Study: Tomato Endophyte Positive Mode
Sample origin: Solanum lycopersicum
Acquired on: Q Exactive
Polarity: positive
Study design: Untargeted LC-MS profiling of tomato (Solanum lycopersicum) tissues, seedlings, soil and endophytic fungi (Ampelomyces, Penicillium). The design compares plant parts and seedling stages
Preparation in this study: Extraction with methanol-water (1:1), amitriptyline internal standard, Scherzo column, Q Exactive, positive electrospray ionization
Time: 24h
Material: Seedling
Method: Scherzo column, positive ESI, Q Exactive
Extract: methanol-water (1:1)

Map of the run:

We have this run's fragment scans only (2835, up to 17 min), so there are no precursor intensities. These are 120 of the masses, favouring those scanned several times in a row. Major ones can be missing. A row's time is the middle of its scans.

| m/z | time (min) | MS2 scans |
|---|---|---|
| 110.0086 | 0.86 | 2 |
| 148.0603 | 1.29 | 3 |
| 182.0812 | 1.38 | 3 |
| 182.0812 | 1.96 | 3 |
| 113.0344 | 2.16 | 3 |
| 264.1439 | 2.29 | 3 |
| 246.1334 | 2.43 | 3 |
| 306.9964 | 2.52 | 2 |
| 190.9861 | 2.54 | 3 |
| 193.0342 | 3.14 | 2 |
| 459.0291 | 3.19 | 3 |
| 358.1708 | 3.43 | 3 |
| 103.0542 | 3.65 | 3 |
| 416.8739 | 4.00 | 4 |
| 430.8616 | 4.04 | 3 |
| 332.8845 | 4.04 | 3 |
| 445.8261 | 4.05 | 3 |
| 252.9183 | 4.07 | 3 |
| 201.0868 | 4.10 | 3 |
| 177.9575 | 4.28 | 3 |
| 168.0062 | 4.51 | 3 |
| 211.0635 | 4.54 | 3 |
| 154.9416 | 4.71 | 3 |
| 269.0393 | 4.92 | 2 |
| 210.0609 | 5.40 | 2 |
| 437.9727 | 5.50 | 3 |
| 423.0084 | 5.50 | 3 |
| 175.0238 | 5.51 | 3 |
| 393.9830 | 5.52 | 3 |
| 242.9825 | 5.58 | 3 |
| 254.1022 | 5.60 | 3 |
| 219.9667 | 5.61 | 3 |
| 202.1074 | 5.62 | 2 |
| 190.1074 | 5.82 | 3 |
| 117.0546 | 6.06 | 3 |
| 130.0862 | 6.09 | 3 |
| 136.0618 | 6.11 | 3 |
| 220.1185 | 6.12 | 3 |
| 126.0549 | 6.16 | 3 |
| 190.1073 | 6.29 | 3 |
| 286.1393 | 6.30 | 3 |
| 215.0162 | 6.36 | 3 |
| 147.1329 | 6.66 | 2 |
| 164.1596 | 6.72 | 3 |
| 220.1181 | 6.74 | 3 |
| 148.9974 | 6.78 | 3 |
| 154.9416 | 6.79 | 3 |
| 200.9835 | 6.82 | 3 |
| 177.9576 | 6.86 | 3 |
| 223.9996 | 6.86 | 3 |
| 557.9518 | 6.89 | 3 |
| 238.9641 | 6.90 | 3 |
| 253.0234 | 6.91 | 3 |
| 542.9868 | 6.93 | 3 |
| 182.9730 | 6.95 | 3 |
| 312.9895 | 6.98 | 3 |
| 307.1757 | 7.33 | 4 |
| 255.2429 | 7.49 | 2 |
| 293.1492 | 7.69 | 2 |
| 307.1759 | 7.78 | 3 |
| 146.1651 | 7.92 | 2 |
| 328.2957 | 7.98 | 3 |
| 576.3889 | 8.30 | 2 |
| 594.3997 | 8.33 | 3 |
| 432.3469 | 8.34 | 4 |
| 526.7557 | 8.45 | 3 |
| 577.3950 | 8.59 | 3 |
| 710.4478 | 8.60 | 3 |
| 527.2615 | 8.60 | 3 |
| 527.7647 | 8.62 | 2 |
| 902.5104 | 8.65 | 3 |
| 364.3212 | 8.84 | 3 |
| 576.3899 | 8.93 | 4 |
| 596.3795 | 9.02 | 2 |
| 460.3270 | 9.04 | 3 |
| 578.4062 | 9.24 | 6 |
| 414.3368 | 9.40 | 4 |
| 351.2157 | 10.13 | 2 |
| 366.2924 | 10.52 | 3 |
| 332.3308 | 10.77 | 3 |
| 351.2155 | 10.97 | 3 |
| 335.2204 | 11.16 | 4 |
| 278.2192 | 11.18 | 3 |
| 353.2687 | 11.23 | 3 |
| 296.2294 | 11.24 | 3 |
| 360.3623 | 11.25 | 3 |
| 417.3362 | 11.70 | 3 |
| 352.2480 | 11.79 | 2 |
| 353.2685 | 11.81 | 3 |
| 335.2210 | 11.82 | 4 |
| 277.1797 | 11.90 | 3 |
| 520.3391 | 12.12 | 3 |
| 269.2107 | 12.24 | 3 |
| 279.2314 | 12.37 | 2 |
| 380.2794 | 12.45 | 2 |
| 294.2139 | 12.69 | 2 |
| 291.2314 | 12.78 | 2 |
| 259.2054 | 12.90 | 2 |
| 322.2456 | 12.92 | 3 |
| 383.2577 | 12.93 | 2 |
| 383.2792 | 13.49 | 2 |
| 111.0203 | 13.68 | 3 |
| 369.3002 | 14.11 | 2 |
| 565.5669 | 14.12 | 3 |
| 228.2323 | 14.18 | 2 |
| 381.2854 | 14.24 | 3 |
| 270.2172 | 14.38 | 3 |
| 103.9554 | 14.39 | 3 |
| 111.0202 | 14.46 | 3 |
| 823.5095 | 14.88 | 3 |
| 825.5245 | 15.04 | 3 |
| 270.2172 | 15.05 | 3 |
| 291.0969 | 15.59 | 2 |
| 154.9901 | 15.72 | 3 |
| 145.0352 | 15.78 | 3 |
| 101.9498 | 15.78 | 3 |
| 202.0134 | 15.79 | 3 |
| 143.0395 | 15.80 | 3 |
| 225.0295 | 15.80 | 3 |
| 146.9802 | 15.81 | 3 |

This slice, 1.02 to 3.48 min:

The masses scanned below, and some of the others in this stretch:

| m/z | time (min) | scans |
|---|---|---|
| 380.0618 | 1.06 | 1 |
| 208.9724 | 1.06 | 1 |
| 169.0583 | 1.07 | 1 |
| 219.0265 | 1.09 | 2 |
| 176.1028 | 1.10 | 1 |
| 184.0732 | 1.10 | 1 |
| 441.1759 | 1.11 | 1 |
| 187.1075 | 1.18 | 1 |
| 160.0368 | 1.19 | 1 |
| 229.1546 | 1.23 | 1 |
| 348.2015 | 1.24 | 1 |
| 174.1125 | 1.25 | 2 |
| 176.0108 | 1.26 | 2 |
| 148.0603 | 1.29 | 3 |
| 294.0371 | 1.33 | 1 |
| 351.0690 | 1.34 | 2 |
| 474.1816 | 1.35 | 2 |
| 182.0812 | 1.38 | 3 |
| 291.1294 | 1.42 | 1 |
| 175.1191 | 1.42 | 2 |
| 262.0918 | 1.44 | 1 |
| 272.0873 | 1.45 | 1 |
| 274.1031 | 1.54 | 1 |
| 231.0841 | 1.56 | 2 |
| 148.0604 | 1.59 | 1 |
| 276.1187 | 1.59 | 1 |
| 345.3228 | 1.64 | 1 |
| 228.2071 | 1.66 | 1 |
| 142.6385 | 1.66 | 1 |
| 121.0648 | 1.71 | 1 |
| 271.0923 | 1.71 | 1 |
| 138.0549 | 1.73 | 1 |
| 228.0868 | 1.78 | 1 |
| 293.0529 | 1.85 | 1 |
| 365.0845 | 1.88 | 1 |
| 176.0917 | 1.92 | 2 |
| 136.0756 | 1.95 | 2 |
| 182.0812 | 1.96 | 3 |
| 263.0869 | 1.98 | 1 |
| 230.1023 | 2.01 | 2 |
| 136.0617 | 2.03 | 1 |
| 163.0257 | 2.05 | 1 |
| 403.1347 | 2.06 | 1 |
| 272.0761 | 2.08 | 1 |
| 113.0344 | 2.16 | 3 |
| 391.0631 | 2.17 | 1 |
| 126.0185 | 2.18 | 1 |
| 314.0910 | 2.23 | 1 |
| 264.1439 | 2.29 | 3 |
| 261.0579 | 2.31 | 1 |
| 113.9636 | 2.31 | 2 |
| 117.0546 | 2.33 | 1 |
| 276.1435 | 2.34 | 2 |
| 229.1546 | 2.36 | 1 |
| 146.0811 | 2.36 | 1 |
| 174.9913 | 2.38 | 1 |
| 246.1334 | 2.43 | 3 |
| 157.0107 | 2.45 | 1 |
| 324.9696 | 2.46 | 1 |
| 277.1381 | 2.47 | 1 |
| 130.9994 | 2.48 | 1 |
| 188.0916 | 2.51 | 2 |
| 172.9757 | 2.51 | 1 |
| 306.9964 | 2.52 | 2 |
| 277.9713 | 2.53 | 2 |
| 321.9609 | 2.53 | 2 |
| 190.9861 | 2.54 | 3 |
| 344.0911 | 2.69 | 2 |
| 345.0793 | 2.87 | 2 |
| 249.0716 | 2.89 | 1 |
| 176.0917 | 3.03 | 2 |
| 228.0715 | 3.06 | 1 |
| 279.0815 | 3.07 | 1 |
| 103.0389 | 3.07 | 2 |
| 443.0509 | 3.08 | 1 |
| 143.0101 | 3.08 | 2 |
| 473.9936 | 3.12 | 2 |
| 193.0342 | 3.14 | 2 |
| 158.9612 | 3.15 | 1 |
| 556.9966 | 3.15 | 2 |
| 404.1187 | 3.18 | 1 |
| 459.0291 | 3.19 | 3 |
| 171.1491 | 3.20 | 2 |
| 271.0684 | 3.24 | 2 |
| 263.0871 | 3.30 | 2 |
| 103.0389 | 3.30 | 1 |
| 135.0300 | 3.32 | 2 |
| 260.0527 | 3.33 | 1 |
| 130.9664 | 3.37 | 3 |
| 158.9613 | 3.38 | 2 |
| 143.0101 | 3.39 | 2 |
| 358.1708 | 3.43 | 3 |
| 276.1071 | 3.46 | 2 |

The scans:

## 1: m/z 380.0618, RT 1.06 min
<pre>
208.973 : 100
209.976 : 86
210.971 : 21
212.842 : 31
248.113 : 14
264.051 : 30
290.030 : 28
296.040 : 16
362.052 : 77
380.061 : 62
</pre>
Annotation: Neutral losses: H2O to 362.052. No confident formula. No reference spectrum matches.

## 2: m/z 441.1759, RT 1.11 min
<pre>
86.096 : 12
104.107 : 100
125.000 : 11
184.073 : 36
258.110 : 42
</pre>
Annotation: Fragments with one fitting formula: 104.107 C5H14NO+, 86.096 C5H12N+. No confident formula. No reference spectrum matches.

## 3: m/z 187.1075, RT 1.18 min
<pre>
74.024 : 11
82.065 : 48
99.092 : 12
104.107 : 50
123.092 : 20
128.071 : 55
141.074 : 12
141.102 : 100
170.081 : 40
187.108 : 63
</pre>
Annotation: The ion is C8H15N2O3+. Likely class: Carboxylic acids and derivatives.
Assigned peaks:
  187.108 C8H15N2O3+ precursor
  170.081 C8H12NO3+ (loss of NH3)
  141.102 C7H13N2O+ (loss of CH2O2)
  128.071 C6H10NO2+ (loss of C2H5NO)
  123.092 C7H11N2+ (loss of CH2O2 + H2O)
  104.107 C5H14NO+ (loss of C3HNO2)
  99.092 C5H11N2+ (loss of C3H4O3)
  82.065 C5H8N+
  74.024 C2H4NO2+

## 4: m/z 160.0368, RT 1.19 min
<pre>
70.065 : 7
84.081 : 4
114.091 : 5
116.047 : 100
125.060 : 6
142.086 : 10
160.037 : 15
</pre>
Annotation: Ion C7H7NNaO2+, likely [M+Na]+ of C7H7NO2; structure open.
Possible structures for C7H7NO2 [M+Na]+ (probability):
  0.12 2-Pyridylacetic acid, O=C(O)Cc1ccccn1
  0.06 6-methylpyridine-2-carboxylic acid, Cc1cccc(C(=O)O)n1
  0.82 something else
Assigned peaks:
  160.037 C7H7NNaO2+ precursor
  116.047 C6H7NNa+ (loss of CO2)

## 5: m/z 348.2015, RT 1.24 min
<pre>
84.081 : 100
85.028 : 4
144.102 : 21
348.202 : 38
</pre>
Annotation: Level 4: C16H30NO7+.
Assigned peaks:
  348.202 C16H30NO7+ precursor
  85.028 C4H5O2+

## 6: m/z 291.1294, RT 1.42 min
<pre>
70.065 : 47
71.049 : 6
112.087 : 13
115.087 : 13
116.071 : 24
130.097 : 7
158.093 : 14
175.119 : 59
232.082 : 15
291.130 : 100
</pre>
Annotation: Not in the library, but it fragments like 5-carbamimidamido-2-(3-carboxypropanoylamino)pentanoic acid (N=C(N)NCCCC(NC(=O)CCC(=O)O)C(=O)O) offset by +15.9949 = +O. (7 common, 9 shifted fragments) Likely C10H18N4O6, observed as [M+H]+. The formula is firmer than the structure.
Assigned peaks:
  291.130 C10H19N4O6+ precursor
  232.082 C9H14NO6+ (loss of CH5N3)
  175.119 C6H15N4O2+
  158.093 C6H12N3O2+
  116.071 C5H10NO2+
  112.087 C5H10N3+
  70.065 C4H8N+

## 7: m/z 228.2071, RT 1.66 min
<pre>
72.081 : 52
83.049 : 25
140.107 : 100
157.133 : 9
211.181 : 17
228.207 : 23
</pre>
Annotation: Ion C12H26N3O+, likely [M+H]+ of C12H25N3O; structure open.
Possible structures for C12H25N3O [M+H]+ (probability):
  0.09 CC=C(C)C(=O)NCCCNCCCCN (in silico)
  0.03 NCCCCNCCCNC(=O)C1CCC1 (in silico)
  0.88 something else
Assigned peaks:
  228.207 C12H26N3O+ precursor
  211.181 C12H23N2O+ (loss of NH3)
  157.133 C8H17N2O+ (loss of C4H9N)
  140.107 C8H14NO+ (loss of C4H12N2)
  83.049 C5H7O+
  72.081 C4H10N+

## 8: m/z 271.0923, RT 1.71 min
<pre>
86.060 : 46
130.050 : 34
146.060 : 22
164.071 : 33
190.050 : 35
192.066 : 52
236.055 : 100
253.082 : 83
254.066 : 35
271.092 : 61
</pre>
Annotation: Ion C11H15N2O6+, likely [M+H]+ of C11H14N2O6; structure open. Likely class: Carboxylic acids and derivatives.
Assigned peaks:
  271.092 C11H15N2O6+ precursor
  254.066 C11H12NO6+ (loss of NH3)
  253.082 C11H13N2O5+ (loss of H2O)
  236.055 C11H10NO5+ (loss of H2O + NH3)
  192.066 C10H10NO3+ (loss of CH5NO3)
  190.050 C10H8NO3+
  164.071 C9H10NO2+
  146.060 C9H8NO+
  130.050 C5H8NO3+
  86.060 C4H8NO+

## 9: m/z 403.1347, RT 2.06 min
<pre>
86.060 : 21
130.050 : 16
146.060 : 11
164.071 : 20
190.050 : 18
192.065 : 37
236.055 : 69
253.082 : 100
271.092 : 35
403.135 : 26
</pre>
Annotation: Ion C16H23N2O10+, likely [M+H]+ of C16H22N2O10; structure open. Likely class: Carboxylic acids and derivatives.
Possible structures for C16H22N2O10 [M+H]+ (probability):
  0.21 NC(=O)CCC(NC(=O)c1ccc(COC2OCC(O)C(O)C2O)o1)C(=O)O (in silico)
  0.79 something else
Assigned peaks:
  403.135 C16H23N2O10+ precursor
  271.092 C11H15N2O6+
  253.082 C11H13N2O5+
  236.055 C11H10NO5+
  192.065 C10H10NO3+
  190.050 C10H8NO3+
  164.071 C9H10NO2+
  146.060 C9H8NO+
  130.050 C5H8NO3+
  86.060 C4H8NO+

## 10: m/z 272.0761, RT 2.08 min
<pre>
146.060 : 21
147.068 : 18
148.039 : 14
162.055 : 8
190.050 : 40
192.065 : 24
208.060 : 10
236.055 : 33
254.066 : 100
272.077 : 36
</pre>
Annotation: Ion C11H14NO7+, likely [M+H]+ of C11H13NO7; structure open. Likely class: Carboxylic acids and derivatives.
Assigned peaks:
  272.077 C11H14NO7+ precursor
  254.066 C11H12NO6+ (loss of H2O)
  236.055 C11H10NO5+ (loss of 2 H2O)
  208.060 C10H10NO4+ (loss of CH2O2 + H2O)
  192.065 C10H10NO3+ (loss of CH4O4)
  190.050 C10H8NO3+
  162.055 C9H8NO2+
  148.039 C8H6NO2+
  147.068 C9H9NO+•
  146.060 C9H8NO+

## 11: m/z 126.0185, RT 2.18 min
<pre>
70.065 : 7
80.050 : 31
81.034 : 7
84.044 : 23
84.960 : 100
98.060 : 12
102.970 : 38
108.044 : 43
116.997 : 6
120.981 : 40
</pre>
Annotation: Ion formula probably C5H4NO3+. This ion alone may not settle the call. Much of the strong signal is not assigned to this ion.

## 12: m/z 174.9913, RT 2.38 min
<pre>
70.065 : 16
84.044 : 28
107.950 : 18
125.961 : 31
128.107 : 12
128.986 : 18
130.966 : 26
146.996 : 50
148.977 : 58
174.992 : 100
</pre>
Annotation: Likely iron adduct ion: FeC2H7N4O2+.

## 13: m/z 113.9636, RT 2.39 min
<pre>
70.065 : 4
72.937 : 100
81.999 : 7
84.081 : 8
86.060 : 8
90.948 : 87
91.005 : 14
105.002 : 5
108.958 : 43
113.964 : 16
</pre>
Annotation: Likely iron adduct ion: FeC2H4NO+.

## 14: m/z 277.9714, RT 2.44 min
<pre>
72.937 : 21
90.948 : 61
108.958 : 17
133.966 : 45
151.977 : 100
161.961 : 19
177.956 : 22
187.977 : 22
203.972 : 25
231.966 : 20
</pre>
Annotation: Reads as inorganic or metal-containing ion.

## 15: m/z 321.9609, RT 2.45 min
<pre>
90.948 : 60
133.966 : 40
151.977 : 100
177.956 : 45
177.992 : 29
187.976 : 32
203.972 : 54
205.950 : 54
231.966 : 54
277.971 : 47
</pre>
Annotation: Reads as inorganic or metal-containing ion.

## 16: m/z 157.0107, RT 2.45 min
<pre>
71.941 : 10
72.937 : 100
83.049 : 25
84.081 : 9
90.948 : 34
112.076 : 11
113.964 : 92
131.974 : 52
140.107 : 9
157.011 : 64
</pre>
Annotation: Reads as inorganic or metal-containing ion.

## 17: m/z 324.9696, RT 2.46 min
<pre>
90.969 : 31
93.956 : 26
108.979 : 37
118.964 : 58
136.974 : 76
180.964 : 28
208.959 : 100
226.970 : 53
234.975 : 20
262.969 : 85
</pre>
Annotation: Reads as inorganic or metal-containing ion.

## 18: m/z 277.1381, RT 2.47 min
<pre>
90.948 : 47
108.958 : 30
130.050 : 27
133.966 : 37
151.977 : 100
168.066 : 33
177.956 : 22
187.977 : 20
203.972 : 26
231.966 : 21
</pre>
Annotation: Ion formula probably C11H21N2O6+. A better scan would help confirm this. Much of the strong signal is not assigned to this ion.

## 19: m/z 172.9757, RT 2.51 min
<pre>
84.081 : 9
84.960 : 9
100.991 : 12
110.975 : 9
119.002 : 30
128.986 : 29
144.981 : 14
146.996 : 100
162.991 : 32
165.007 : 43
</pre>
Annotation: Likely calcium adduct ion: CaC4H5O5+.

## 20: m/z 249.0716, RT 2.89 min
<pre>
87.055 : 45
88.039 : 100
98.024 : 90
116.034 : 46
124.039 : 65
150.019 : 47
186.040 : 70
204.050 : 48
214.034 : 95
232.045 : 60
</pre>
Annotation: Ion C8H13N2O7+, likely [M+H]+ of C8H12N2O7; structure open. Likely class: Carboxylic acids and derivatives.
Possible structures for C8H12N2O7 [M+H]+ (probability):
  0.20 NC(=O)CC(NC(=O)C(O)CC(=O)O)C(=O)O (in silico)
  0.06 Aspartyl-Aspartate, NC(CC(=O)O)C(=O)NC(CC(=O)O)C(=O)O
  0.74 something else
Assigned peaks:
  232.045 C8H10NO7+ (loss of NH3)
  214.034 C8H8NO6+ (loss of H2O + NH3)
  204.050 C7H10NO6+ (loss of CH3NO)
  186.040 C7H8NO5+ (loss of CH5NO2)
  150.019 C7H4NO3+
  124.039 C6H6NO2+
  116.034 C4H6NO3+
  98.024 C4H4NO2+
  88.039 C3H6NO2+
  87.055 C3H7N2O+

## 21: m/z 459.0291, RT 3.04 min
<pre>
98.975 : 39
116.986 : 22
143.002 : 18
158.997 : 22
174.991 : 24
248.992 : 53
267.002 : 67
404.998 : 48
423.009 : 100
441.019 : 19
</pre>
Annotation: Formula only (level 4): C10H20O16P2, [M+H]+.
Assigned peaks:
  441.019 C10H19O15P2+ (loss of H2O)
  423.009 C10H17O14P2+ (loss of 2 H2O)
  404.998 C10H15O13P2+ (loss of 3 H2O)
  267.002 C4H13O9P2+
  248.992 C4H11O8P2+
  174.991 C2H9O5P2+
  158.997 C2H9O4P2+
  143.002 C2H9O3P2+
  116.986 H7O3P2+

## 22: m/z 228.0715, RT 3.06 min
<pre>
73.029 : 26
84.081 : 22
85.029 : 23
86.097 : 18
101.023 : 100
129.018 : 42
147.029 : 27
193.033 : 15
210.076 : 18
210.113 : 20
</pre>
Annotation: The ion is C6H14NO8+.
Assigned peaks:
  193.033 C6H9O7+ (loss of H2O + NH3)
  147.029 C5H7O5+
  129.018 C5H5O4+
  101.023 C4H5O3+
  85.029 C4H5O2+
  73.029 C3H5O2+

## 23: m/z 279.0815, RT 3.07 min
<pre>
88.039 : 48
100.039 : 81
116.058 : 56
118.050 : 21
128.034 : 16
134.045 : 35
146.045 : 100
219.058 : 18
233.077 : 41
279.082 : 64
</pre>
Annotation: Ion C9H15N2O8+, likely [M+H]+ of C9H14N2O8; structure open. Likely class: Carboxylic acids and derivatives.
Assigned peaks:
  279.082 C9H15N2O8+ precursor
  233.077 C8H13N2O6+ (loss of CH2O2)
  146.045 C5H8NO4+
  134.045 C4H8NO4+
  128.034 C5H6NO3+
  118.050 C4H8NO3+
  100.039 C4H6NO2+
  88.039 C3H6NO2+

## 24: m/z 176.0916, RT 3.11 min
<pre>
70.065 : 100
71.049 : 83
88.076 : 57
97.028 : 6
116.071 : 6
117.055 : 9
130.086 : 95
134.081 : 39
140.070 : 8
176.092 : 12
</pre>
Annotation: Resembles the [M+H]+ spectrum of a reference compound (CC(=O)NC(C(=O)O)C(C)O, m/z 162.0761); the precursor differs by +CH2. 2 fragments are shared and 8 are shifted. Formula C7H13NO4, [M+H]+. The formula is firmer than the structure.
Assigned peaks:
  176.092 C7H14NO4+ precursor
  140.070 C7H10NO2+ (loss of 2 H2O)
  134.081 C5H12NO3+ (loss of C2H2O)
  130.086 C6H12NO2+ (loss of CH2O2)
  116.071 C5H10NO2+ (loss of C2H4O2)
  88.076 C4H10NO+ (loss of C3H4O3)
  71.049 C4H7O+
  70.065 C4H8N+

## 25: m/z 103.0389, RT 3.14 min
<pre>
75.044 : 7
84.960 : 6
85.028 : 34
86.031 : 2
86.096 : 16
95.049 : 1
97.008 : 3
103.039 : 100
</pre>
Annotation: Neutral losses: H2O to 85.028, CO to 75.044. Fragments with one fitting formula: 85.028 C4H5O2+, 75.044 C3H7O2+. No confident formula. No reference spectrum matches.

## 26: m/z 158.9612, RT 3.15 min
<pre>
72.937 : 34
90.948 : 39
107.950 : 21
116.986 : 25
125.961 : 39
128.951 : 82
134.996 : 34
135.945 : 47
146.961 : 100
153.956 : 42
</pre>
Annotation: Reads as inorganic or metal-containing ion.

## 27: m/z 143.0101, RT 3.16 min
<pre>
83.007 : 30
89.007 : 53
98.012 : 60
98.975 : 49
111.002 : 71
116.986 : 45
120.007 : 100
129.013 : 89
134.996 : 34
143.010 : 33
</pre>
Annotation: No confident formula. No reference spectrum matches.

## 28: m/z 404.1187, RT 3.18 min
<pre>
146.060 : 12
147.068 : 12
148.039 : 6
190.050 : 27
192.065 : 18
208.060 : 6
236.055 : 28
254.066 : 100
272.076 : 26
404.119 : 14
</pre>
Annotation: Ion formula probably C16H22NO11+.
Assigned peaks:
  404.119 C16H22NO11+ precursor
  272.076 C11H14NO7+
  254.066 C11H12NO6+
  236.055 C11H10NO5+
  208.060 C10H10NO4+
  192.065 C10H10NO3+
  190.050 C10H8NO3+
  148.039 C8H6NO2+
  147.068 C9H9NO+•
  146.060 C9H8NO+

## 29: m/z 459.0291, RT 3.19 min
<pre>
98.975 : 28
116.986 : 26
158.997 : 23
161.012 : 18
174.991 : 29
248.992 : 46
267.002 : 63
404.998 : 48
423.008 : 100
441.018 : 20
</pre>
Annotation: Neutral losses: H2O to 441.018, 2 H2O to 423.008, 3 H2O to 404.998. No confident formula. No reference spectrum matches.

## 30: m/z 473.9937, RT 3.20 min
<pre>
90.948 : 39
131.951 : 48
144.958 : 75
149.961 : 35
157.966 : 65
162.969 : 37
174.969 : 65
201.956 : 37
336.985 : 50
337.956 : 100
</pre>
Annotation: Reads as inorganic or metal-containing ion.

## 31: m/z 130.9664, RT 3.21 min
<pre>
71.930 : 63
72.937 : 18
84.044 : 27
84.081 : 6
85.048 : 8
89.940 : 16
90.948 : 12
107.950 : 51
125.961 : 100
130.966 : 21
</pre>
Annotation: Reads as inorganic or metal-containing ion.

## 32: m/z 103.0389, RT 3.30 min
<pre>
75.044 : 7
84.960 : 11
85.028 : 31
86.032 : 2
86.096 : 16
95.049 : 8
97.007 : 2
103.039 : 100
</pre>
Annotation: Neutral losses: H2O to 85.028, CO to 75.044. Fragments with one fitting formula: 85.028 C4H5O2+, 75.044 C3H7O2+. No confident formula. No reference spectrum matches.

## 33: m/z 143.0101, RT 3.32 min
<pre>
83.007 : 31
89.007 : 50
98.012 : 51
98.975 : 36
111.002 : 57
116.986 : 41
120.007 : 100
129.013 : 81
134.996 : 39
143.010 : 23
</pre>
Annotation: No confident formula. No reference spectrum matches.

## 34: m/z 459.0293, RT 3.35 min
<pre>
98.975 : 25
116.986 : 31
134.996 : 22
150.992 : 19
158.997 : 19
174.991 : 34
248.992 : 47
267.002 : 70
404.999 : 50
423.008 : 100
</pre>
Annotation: Neutral losses: 2 H2O to 423.008, 3 H2O to 404.999. No confident formula. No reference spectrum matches.

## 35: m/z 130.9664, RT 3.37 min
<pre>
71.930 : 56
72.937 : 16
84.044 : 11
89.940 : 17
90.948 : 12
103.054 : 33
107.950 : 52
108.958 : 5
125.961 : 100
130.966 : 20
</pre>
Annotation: Reads as inorganic or metal-containing ion.

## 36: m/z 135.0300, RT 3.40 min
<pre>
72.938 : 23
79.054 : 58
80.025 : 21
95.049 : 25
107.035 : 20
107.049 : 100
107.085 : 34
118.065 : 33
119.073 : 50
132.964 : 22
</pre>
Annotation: The ion is C5H3N4O+. A better scan would help confirm this. Much of the strong signal is not assigned to this ion.

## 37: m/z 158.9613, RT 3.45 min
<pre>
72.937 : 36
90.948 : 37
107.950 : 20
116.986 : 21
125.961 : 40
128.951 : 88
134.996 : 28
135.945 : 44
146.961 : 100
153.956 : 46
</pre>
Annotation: Reads as salt cluster ion.

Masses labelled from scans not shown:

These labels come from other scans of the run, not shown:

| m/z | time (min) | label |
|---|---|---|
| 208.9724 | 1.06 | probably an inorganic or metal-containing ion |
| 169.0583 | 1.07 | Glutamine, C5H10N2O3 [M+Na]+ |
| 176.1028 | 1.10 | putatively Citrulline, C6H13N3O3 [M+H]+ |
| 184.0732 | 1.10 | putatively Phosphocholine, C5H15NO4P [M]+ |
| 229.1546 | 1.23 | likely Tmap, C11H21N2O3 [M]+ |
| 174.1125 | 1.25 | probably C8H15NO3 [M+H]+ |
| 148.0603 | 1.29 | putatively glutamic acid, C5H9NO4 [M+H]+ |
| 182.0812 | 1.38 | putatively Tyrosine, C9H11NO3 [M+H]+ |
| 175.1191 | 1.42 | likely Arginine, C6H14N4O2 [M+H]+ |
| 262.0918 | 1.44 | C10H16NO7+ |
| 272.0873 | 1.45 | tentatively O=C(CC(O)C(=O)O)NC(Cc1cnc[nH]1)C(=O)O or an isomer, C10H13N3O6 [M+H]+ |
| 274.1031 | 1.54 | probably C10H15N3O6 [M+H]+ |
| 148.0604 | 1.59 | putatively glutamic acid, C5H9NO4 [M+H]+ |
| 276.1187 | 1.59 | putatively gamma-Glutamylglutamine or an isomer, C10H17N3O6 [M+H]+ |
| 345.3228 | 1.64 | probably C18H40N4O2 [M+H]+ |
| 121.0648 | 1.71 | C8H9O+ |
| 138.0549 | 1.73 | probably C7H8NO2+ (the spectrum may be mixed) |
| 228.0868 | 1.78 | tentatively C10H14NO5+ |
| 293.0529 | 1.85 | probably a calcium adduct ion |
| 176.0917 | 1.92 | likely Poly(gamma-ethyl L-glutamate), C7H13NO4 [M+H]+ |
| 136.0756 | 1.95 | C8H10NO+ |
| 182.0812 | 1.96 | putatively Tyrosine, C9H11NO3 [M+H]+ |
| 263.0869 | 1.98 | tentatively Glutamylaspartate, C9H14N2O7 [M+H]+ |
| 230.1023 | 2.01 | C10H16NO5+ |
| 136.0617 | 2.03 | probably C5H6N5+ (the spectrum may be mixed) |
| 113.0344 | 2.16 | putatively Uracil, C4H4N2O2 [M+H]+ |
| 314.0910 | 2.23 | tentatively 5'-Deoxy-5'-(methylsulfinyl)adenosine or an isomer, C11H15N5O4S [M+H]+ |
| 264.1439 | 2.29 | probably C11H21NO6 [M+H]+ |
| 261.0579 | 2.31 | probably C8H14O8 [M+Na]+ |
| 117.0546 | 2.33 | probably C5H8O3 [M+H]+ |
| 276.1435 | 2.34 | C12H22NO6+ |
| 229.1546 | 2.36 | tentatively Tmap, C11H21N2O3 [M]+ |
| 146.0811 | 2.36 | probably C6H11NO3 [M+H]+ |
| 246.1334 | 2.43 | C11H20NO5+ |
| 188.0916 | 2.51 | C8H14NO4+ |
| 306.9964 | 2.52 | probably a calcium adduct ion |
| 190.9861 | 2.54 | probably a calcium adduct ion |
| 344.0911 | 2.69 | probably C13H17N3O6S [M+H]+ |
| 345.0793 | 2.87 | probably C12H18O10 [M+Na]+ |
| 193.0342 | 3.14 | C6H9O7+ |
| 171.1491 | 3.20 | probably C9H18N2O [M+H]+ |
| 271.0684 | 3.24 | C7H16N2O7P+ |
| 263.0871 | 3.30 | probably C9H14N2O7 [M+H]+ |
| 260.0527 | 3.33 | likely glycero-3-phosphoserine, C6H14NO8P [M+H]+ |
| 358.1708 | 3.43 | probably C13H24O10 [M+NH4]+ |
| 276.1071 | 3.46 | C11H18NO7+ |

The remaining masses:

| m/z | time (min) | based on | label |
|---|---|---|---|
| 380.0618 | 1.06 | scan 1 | not assigned |
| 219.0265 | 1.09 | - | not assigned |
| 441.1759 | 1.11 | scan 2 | not assigned |
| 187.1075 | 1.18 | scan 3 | C8H15N2O3+ |
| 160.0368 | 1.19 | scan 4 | probably C7H7NO2 [M+Na]+ |
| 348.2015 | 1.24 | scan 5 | C16H30NO7+ |
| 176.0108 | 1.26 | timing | probably [M+K]+ of the molecule that gives 160.0368 (C7H7NO2) |
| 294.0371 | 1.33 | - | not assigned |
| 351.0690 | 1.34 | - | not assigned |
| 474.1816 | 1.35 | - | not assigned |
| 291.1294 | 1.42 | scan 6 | probably C10H18N4O6 [M+H]+ |
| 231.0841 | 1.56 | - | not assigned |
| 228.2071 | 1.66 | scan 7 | probably C12H25N3O [M+H]+ |
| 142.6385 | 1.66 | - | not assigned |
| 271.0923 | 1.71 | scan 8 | probably C11H14N2O6 [M+H]+ |
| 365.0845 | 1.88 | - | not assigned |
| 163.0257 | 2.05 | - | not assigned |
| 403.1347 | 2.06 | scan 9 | probably C16H22N2O10 [M+H]+ |
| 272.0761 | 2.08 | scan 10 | probably C11H13NO7 [M+H]+ |
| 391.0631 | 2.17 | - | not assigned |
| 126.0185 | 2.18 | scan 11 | tentatively C5H4NO3+ (the spectrum may be mixed) |
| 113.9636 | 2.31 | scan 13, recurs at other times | probably an iron adduct ion (perhaps background, or a peak's tail) |
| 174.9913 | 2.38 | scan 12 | probably an iron adduct ion |
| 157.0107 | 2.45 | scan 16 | probably an inorganic or metal-containing ion |
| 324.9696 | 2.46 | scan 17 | probably an inorganic or metal-containing ion |
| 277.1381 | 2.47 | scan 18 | tentatively C11H21N2O6+ (the spectrum may be mixed) |
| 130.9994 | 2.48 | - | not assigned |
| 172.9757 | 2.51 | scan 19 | probably a calcium adduct ion |
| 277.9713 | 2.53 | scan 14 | probably an inorganic or metal-containing ion |
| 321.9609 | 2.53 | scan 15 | probably an inorganic or metal-containing ion |
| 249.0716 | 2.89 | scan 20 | probably C8H12N2O7 [M+H]+ |
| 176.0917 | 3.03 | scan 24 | probably C7H13NO4 [M+H]+ |
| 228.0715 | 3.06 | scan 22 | C6H14NO8+ |
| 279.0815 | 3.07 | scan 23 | probably C9H14N2O8 [M+H]+ |
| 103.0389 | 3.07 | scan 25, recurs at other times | not assigned (perhaps background, or a peak's tail) |
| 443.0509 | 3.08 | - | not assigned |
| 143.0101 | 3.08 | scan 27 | not assigned |
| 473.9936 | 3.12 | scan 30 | probably an inorganic or metal-containing ion |
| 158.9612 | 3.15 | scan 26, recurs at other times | probably an inorganic or metal-containing ion (perhaps background, or a peak's tail) |
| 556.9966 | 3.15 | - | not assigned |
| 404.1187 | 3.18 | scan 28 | tentatively C16H22NO11+ |
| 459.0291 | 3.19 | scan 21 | probably C10H20O16P2 [M+H]+ |
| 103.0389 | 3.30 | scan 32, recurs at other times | not assigned (perhaps background, or a peak's tail) |
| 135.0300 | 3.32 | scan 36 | probably C5H3N4O+ (the spectrum may be mixed) |
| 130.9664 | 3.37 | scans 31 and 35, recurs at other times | probably an inorganic or metal-containing ion (perhaps background, or a peak's tail) |
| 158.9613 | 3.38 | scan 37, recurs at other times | probably a salt cluster ion (perhaps background, or a peak's tail) |
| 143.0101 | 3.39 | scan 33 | not assigned |

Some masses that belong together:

- At 1.19 min, 2 masses probably come from one molecule, C7H7NO2: 160.0368 [M+Na]+ and 176.0108 [M+K]+.